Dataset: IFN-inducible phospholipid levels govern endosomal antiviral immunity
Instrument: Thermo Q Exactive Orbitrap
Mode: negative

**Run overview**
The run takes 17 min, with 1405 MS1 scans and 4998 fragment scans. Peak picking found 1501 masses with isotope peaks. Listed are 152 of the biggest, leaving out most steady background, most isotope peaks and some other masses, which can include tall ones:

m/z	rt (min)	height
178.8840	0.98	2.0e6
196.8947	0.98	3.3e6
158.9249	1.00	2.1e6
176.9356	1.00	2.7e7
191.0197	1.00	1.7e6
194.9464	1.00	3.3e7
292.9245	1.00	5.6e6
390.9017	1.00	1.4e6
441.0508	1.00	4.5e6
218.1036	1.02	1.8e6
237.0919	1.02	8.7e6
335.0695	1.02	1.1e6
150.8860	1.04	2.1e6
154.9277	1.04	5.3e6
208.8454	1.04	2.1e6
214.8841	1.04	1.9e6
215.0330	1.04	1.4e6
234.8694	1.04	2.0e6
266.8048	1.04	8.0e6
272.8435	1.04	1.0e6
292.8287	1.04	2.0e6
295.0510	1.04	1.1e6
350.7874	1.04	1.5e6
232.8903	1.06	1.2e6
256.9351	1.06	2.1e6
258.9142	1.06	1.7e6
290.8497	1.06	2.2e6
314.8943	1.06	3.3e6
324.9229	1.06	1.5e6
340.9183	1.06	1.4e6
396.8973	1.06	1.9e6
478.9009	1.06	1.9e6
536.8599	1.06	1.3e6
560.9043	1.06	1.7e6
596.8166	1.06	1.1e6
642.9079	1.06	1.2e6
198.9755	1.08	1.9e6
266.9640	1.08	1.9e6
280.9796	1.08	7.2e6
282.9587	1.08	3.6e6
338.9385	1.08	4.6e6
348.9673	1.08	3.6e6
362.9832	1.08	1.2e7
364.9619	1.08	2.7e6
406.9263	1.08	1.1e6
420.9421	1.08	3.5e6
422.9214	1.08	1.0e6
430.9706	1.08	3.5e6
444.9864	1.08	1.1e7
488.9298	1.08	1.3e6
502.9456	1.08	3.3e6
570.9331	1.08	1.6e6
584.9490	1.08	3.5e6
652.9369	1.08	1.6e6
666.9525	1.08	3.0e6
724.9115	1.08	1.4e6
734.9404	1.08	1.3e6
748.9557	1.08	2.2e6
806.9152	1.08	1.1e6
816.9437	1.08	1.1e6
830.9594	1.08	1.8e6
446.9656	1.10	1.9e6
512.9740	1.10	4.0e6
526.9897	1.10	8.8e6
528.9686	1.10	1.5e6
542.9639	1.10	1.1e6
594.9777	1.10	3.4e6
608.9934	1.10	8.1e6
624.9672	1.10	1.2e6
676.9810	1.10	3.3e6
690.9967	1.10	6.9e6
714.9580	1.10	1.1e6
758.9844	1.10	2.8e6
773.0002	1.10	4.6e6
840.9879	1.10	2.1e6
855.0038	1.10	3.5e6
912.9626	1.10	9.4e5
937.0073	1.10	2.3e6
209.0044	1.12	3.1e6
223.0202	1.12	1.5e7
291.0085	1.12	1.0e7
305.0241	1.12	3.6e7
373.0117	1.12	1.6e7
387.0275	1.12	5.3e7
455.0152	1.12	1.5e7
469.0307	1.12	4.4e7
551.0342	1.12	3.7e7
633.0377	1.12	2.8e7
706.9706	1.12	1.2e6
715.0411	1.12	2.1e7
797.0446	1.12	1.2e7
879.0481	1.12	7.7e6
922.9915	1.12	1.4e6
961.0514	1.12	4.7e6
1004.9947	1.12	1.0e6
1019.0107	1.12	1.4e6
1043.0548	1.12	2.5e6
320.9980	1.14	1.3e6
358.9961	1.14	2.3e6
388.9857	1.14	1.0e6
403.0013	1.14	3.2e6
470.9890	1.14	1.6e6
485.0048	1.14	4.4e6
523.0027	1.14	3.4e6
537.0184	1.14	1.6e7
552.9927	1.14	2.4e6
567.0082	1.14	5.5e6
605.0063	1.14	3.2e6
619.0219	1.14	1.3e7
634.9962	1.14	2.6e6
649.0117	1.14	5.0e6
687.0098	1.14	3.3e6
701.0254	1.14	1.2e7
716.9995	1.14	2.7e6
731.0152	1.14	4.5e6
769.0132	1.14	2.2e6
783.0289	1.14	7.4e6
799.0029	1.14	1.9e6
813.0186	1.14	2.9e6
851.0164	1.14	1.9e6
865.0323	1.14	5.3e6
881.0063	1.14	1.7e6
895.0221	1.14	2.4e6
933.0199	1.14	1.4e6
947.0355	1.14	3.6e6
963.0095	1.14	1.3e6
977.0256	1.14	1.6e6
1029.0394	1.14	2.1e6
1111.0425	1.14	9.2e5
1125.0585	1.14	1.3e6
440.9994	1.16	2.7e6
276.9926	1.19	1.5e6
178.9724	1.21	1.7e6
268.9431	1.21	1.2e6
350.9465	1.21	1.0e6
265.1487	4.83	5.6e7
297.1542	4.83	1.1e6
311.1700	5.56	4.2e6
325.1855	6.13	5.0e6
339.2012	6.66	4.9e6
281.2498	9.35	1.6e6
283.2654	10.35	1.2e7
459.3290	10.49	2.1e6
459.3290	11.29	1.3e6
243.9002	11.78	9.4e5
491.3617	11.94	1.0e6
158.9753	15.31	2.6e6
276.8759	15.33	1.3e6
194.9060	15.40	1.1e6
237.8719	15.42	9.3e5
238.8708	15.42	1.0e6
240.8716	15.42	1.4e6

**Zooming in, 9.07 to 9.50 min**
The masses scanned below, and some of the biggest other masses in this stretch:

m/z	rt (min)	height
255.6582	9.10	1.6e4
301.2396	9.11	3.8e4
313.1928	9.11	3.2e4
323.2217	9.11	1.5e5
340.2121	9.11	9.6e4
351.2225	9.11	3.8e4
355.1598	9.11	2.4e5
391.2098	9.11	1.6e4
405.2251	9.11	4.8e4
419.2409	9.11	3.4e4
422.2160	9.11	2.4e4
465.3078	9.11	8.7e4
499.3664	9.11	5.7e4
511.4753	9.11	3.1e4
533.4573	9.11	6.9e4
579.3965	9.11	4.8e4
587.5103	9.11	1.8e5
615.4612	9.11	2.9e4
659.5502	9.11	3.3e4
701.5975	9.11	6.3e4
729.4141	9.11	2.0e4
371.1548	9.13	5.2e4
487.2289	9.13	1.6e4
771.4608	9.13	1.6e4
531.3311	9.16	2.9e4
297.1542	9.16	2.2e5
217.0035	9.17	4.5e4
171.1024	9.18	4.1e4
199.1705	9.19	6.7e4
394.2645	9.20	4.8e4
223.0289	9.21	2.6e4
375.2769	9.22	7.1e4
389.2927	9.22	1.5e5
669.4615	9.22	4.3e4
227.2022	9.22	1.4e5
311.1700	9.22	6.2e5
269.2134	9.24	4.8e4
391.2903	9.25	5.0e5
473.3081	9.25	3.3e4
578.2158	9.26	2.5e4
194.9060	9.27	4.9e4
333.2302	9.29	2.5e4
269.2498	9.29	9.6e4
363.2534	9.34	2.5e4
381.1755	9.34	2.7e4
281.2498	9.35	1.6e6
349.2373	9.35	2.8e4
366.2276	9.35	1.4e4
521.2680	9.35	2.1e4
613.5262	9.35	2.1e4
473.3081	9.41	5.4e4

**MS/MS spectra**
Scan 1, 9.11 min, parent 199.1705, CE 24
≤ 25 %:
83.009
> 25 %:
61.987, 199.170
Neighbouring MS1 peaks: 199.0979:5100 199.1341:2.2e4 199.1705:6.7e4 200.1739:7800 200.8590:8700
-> The ion is C12H23O2-. A better scan would help confirm this.

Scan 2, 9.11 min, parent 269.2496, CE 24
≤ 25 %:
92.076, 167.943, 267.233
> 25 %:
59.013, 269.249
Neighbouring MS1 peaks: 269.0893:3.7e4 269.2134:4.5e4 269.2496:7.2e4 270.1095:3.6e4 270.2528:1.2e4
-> C17H33O2-; most likely C17H34O2 as [M-H]-. No structure assigned.
Peak assignments:
  59.013 C2H3O2-
  269.249 C17H33O2- precursor

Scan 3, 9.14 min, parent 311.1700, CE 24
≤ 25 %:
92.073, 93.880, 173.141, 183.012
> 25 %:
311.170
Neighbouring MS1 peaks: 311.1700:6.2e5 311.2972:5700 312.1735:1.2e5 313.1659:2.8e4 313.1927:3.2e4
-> Best ion formula, uncertain: C17H27O3S-. A better scan would help confirm this.

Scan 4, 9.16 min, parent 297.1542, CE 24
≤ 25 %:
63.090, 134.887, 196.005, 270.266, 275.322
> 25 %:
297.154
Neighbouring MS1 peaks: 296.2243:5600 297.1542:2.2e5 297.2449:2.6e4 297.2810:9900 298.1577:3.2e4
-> The ion is C16H25O3S-. A better scan would help confirm this.

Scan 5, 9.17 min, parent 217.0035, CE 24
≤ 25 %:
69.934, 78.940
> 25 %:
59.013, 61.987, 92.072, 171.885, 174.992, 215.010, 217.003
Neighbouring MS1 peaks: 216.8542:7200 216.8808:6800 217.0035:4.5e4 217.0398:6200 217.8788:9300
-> Neutral losses: C2H2O to 174.992.

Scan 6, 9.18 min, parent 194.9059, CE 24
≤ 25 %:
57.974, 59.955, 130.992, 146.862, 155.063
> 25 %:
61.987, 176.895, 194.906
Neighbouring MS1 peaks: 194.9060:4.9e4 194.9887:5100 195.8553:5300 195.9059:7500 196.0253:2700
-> Reads as inorganic or metal-containing ion.

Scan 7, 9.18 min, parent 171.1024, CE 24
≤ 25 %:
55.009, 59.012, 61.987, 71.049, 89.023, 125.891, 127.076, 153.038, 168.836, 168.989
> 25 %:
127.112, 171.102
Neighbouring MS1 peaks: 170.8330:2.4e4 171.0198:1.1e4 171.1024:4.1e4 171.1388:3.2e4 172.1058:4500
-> Best ion formula, uncertain: C9H15O3-. A better scan would help confirm this. The spectrum may be mixed.

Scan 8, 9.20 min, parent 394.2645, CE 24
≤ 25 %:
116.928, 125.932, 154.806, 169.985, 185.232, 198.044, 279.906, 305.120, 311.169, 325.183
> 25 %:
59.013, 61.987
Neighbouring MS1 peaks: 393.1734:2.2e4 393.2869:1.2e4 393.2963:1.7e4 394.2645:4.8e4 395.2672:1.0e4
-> Formula candidates: C19H40NO5S-, score 0.29.

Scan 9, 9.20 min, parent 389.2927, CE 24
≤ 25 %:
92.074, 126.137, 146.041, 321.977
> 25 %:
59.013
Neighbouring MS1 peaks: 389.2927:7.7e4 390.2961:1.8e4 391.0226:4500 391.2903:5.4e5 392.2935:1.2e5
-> Best ion formula, uncertain: C21H41O6-. A better scan would help confirm this.
Peak assignments:
  59.013 C2H3O2-

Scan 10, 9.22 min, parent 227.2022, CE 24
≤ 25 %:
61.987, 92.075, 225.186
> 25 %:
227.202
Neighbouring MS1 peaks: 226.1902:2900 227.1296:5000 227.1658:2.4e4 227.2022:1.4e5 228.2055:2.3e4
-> The ion is C14H27O2-. A better scan would help confirm this.

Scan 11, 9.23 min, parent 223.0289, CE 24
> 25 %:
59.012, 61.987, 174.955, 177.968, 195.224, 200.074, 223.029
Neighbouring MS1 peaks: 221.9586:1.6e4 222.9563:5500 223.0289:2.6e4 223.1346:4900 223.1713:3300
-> Reads as inorganic or metal-containing ion.

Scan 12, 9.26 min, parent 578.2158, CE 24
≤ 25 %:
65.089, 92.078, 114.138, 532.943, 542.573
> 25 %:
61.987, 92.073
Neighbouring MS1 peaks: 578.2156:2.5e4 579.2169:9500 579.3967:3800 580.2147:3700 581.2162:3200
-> Formula candidates: C28H37NO10P-, score 0.21.

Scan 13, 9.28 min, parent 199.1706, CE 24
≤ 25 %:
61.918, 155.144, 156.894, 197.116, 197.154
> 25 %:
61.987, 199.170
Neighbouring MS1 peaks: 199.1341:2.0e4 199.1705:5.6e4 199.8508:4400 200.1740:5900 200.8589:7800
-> The ion is C12H23O2-. A better scan would help confirm this.

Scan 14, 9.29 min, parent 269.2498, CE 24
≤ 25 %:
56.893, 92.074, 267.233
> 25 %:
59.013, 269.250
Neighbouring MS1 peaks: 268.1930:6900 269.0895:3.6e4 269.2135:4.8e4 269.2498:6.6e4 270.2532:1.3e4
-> Best ion formula, uncertain: C17H33O2-. The spectrum may be mixed.
Peak assignments:
  59.013 C2H3O2-
  269.250 C17H33O2- precursor

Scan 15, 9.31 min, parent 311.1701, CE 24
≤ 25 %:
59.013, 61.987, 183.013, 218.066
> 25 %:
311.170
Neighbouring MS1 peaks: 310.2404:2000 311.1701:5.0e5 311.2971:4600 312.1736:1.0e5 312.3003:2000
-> Best ion formula, uncertain: C17H27O3S-. A better scan would help confirm this.
Peak assignments:
  59.013 C2H3O2-
  183.013 C8H7O3S- loss of C9H20
  311.170 C17H27O3S- precursor

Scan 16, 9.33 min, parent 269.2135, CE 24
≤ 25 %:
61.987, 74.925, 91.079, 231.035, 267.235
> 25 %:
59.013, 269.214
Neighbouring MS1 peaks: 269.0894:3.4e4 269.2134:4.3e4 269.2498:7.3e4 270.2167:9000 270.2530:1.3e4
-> Formula candidates: C16H29O3-, score 0.26. The spectrum may be mixed.

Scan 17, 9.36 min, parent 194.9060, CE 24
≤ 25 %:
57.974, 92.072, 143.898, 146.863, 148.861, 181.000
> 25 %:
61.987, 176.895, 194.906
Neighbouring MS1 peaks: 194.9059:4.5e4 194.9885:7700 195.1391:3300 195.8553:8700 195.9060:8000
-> Reads as inorganic or metal-containing ion.

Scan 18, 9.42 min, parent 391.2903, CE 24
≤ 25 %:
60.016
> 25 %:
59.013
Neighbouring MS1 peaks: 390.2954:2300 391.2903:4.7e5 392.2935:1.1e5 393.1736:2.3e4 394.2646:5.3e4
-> Best ion formula, uncertain: C21H41O6-. The selected precursor is its M+2 isotope peak.

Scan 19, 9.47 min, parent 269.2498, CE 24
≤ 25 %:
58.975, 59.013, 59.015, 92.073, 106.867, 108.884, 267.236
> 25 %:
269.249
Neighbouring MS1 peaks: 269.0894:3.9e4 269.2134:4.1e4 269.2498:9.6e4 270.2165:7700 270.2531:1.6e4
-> C17H33O2-; most likely C17H34O2 as [M-H]-. No structure assigned.
Peak assignments:
  59.013 C2H3O2-
  59.015 C2H3O2-
  269.249 C17H33O2- precursor

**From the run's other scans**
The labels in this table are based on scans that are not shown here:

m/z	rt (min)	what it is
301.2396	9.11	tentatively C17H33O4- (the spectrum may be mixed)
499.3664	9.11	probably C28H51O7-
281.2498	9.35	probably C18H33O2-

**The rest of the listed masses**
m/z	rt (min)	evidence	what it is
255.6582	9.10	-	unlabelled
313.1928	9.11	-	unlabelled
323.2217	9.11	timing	probably [M-H+HCOONa]- of the molecule that gives 301.2396 (tentatively C16H32O2)
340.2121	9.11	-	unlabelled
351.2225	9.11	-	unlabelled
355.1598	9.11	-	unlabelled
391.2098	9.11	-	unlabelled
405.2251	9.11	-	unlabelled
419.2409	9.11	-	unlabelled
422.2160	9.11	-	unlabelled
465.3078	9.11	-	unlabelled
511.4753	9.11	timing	probably [2M-H]- of the molecule that gives 301.2396 (tentatively C16H32O2)
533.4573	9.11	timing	probably [2M+Na-2H]- of the molecule that gives 301.2396 (tentatively C16H32O2)
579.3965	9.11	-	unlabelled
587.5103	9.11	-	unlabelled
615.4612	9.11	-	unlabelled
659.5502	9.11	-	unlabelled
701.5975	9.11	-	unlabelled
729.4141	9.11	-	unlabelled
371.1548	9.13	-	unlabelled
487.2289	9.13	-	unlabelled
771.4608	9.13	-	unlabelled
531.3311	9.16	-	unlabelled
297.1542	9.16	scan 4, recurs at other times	probably C16H25O3S- (perhaps background, or a peak's tail)
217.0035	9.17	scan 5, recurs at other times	unlabelled (perhaps background, or a peak's tail)
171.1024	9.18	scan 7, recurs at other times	tentatively C9H15O3- (the spectrum may be mixed) (perhaps background, or a peak's tail)
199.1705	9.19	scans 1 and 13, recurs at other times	probably C12H23O2- (perhaps background, or a peak's tail)
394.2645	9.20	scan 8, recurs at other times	unlabelled (perhaps background, or a peak's tail)
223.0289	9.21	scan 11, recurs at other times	probably an inorganic or metal-containing ion (perhaps background, or a peak's tail)
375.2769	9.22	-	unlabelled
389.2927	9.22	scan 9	tentatively C21H41O6-
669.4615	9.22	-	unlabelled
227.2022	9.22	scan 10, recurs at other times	probably C14H27O2- (perhaps background, or a peak's tail)
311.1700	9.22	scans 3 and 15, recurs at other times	tentatively C17H27O3S- (perhaps background, or a peak's tail)
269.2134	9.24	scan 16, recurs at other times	unlabelled (perhaps background, or a peak's tail)
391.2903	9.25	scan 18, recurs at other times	perhaps an isotope peak of C21H41O6- (perhaps background, or a peak's tail)
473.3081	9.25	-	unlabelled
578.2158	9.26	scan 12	unlabelled
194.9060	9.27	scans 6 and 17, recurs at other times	probably an inorganic or metal-containing ion (perhaps background, or a peak's tail)
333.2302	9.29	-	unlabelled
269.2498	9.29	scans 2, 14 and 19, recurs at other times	probably C17H34O2 [M-H]- (perhaps background, or a peak's tail)
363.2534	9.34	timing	probably [M-H+CH3COONa]- of the molecule that gives 281.2498 (C18H34O2)
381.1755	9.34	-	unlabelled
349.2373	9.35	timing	probably [M-H+HCOONa]- of the molecule that gives 281.2498 (C18H34O2)
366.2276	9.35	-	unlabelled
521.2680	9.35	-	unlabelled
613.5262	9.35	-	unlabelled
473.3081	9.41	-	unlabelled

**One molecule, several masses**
- At 9.11 min, 4 masses probably come from one molecule, C16H32O2: 301.2396 [M+HCOO]-, 323.2217 [M-H+HCOONa]-, 511.4753 [2M-H]- and 533.4573 [2M+Na-2H]-.
- At 9.35 min, 3 masses probably come from one molecule, C18H34O2: 281.2498 [M-H]-, 349.2373 [M-H+HCOONa]- and 363.2534 [M-H+CH3COONa]-.